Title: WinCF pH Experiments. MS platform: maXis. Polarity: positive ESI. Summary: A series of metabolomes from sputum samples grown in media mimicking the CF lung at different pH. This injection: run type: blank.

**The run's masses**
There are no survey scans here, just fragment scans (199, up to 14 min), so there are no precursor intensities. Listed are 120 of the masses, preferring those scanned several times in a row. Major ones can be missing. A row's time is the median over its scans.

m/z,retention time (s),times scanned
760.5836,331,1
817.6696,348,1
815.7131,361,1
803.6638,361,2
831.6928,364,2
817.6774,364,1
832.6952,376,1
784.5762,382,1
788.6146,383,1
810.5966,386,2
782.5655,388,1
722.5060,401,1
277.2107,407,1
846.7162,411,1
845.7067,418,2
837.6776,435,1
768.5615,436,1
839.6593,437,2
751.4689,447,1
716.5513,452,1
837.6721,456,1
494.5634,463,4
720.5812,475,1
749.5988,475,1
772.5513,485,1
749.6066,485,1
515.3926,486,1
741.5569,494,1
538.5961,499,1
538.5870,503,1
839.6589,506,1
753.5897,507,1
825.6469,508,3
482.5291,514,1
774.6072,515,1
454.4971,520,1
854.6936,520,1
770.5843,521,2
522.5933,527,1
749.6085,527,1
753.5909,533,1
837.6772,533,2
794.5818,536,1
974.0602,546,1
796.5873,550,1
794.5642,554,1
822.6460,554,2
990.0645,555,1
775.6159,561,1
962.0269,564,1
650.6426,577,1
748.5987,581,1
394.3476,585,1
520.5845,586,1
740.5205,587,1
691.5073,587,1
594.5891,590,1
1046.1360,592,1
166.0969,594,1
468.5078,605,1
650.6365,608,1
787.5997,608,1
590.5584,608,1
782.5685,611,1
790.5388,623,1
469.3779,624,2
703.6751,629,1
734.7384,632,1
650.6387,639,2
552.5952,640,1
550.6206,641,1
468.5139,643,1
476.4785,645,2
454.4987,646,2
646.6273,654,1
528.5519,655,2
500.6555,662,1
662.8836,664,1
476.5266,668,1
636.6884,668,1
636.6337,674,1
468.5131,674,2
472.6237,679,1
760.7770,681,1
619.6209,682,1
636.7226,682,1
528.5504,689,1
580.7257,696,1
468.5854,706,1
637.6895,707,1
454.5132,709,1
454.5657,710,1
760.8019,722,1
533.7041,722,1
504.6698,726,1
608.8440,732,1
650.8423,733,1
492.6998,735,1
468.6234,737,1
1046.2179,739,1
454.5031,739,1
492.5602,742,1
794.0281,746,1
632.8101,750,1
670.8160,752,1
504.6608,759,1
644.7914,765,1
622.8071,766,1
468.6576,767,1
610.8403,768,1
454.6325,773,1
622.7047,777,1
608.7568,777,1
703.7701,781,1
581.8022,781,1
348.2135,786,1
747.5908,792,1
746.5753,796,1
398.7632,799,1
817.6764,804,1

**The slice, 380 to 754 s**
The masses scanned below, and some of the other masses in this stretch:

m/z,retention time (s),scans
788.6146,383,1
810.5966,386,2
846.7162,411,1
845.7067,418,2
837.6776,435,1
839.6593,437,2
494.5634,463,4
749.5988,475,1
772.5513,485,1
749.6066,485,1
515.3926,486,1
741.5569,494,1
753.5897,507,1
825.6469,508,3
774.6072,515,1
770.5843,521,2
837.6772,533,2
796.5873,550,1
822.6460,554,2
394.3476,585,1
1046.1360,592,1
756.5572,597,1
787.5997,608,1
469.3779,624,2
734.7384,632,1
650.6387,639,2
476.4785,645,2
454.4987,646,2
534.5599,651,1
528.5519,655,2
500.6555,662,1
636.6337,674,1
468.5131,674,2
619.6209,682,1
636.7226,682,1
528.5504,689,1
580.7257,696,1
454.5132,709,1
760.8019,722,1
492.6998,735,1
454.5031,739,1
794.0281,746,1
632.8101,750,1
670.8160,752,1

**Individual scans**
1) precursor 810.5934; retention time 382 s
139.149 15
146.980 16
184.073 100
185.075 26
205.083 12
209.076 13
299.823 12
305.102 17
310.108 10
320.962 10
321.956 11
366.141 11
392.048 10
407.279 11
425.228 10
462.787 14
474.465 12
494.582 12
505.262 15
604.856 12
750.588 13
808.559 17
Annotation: Composition C44H86NNaO8P+; not identified further. This ion alone may not settle the call.

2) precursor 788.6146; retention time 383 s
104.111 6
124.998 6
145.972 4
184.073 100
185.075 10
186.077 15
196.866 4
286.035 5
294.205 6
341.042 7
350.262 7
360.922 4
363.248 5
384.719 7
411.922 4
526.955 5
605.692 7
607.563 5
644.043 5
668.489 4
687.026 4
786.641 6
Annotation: PC 36:1, C44H86NO8P, [M+H]+; phosphatidylcholine by its class-specific fragments. Sum composition; the individual chains are not resolved.
Annotated peaks: 607.563: C39H75O4+; 294.205: C17H28NO3+

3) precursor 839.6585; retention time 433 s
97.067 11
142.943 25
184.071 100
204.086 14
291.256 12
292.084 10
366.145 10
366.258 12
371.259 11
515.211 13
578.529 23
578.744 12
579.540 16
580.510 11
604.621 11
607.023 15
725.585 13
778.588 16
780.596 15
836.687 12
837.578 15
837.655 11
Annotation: Tentative composition C46H93N2NaO7P+. This ion alone may not settle the call.

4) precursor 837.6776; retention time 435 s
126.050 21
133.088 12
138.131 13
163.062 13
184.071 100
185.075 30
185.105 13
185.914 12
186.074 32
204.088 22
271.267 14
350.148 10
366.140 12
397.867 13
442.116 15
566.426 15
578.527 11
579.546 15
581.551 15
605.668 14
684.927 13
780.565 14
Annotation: Tentative composition C47H95N2NaO6P+. This ion alone may not settle the call.

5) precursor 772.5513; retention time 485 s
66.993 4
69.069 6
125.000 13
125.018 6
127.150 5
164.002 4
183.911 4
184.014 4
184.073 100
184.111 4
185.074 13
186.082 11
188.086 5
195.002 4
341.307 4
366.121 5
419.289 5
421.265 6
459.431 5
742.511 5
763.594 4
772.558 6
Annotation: Likely the lipid PC 34:3;O (C42H78NO9P, [M+H]+).
Annotated peaks: 125.000: C2H6O4P+; 69.069: C5H9+

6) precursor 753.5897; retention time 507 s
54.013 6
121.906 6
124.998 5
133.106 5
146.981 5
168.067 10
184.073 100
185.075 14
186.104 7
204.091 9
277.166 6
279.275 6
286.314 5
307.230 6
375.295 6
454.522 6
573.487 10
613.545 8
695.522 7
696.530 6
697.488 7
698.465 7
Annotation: C43H82N2O6P+; most likely C43H81N2O6P as [M+H]+. No structure assigned. Likely class: Sphingolipids.
Annotated peaks: 696.530: C40H75NO6P+; 168.067: C11H8N2+•; 124.998: C4HN2O3+

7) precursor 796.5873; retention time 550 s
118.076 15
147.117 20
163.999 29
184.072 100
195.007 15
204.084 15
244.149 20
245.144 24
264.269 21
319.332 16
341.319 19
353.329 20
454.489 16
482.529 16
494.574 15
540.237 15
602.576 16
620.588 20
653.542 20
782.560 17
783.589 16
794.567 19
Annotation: Tentative composition C45H83NO8P+. Likely class: Glycerophospholipids.
Annotated peaks: 482.529: C32H68NO+; 341.319: C25H41+; 264.269: C18H34N+; 147.117: C11H15+

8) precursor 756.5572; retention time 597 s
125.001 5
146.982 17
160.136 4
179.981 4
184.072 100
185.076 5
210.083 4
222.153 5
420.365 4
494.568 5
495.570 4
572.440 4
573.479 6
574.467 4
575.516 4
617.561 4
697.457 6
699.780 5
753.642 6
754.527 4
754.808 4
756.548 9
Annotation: Tentative composition C42H79NO8P+. Likely class: Glycerophospholipids.
Annotated peaks: 756.548: C42H79NO8P+ (precursor); 494.568: C34H72N+

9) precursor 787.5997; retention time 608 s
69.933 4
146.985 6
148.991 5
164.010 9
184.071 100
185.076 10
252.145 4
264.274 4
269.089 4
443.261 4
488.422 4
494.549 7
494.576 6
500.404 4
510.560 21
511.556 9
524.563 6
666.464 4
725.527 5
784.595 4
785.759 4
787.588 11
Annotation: Tentative composition C43H84N2O8P+. A better scan would help confirm this.

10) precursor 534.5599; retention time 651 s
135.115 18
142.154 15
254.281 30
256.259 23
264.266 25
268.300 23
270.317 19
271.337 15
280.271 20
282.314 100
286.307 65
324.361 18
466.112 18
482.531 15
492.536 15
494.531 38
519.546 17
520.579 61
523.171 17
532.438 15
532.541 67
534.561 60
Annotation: Tentative composition C36H72NO+.

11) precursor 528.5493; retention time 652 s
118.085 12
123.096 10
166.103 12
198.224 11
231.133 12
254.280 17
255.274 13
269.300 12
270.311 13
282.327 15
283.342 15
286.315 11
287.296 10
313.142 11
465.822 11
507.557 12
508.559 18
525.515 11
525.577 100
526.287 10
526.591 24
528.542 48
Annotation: Tentative composition C35H71NNa+. This ion alone may not settle the call. Much of the strong signal is not assigned to this ion.

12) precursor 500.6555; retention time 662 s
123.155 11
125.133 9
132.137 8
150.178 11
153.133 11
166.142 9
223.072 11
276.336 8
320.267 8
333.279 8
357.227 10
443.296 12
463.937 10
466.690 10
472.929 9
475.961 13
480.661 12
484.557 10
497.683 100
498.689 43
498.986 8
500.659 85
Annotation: No formula scored well. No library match.

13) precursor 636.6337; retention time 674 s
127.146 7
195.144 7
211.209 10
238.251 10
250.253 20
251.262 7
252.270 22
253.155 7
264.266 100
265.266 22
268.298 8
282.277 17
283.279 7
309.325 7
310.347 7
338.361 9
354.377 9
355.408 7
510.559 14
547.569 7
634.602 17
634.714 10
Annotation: A weak lead: Cer 41:1;O2, C41H81NO3, [M+H]+. A better scan would help confirm this.
Annotated peaks: 510.559: C34H72NO+; 310.347: C21H44N+; 268.298: C18H38N+; 264.266: C18H34N+; 252.270: C17H34N+; 250.253: C17H32N+

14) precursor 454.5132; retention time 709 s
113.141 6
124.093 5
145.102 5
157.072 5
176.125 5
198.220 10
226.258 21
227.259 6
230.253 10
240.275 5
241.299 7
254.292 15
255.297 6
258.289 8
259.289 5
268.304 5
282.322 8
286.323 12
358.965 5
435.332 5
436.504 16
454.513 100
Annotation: Neutral losses: H2O to 436.504. No formula scored well. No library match.

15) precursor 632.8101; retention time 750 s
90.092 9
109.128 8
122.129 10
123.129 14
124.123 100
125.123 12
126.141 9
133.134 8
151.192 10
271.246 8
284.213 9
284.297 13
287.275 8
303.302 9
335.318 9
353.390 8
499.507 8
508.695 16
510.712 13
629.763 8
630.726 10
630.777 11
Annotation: No formula scored well. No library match.

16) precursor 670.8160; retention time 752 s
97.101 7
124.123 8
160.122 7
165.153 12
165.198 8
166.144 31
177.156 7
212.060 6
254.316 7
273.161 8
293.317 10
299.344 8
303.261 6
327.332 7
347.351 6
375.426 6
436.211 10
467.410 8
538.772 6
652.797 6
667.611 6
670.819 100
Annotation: Neutral losses: C5H8O4 to 538.772. No formula scored well. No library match.

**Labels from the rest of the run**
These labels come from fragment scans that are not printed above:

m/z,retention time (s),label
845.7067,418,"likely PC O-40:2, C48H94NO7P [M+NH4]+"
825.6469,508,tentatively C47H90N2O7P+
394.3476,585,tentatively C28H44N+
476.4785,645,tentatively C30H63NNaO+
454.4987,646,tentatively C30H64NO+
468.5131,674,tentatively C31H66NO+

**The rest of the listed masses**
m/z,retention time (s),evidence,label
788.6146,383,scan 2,"PC 36:1, C44H86NO8P [M+H]+"
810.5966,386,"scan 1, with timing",probably [M+Na]+ of the molecule that gives 788.6146 (PC 36:1)
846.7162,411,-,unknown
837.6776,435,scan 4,tentatively C47H95N2NaO6P+
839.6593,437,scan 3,tentatively C46H93N2NaO7P+
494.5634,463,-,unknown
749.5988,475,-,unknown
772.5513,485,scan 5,"likely PC 34:3;O, C42H78NO9P [M+H]+"
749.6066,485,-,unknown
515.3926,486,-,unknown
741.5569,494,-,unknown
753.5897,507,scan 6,probably C43H81N2O6P [M+H]+
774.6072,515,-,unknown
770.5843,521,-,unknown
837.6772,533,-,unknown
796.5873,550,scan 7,tentatively C45H83NO8P+
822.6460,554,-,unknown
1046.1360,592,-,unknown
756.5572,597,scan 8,tentatively C42H79NO8P+
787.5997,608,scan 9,tentatively C43H84N2O8P+
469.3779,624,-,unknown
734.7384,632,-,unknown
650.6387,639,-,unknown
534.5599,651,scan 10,tentatively C36H72NO+
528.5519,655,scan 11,tentatively C35H71NNa+ (the spectrum may be mixed)
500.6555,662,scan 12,unknown
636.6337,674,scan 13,"tentatively Cer 41:1;O2, C41H81NO3 [M+H]+"
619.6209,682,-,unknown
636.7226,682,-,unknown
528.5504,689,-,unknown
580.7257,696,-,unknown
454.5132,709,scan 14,unknown
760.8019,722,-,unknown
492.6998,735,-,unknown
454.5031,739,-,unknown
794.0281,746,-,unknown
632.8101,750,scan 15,unknown
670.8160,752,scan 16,unknown

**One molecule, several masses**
- At 383 s, 2 masses probably come from one molecule, PC 36:1 (C44H86NO8P): 788.6146 [M+H]+ and 810.5966 [M+Na]+.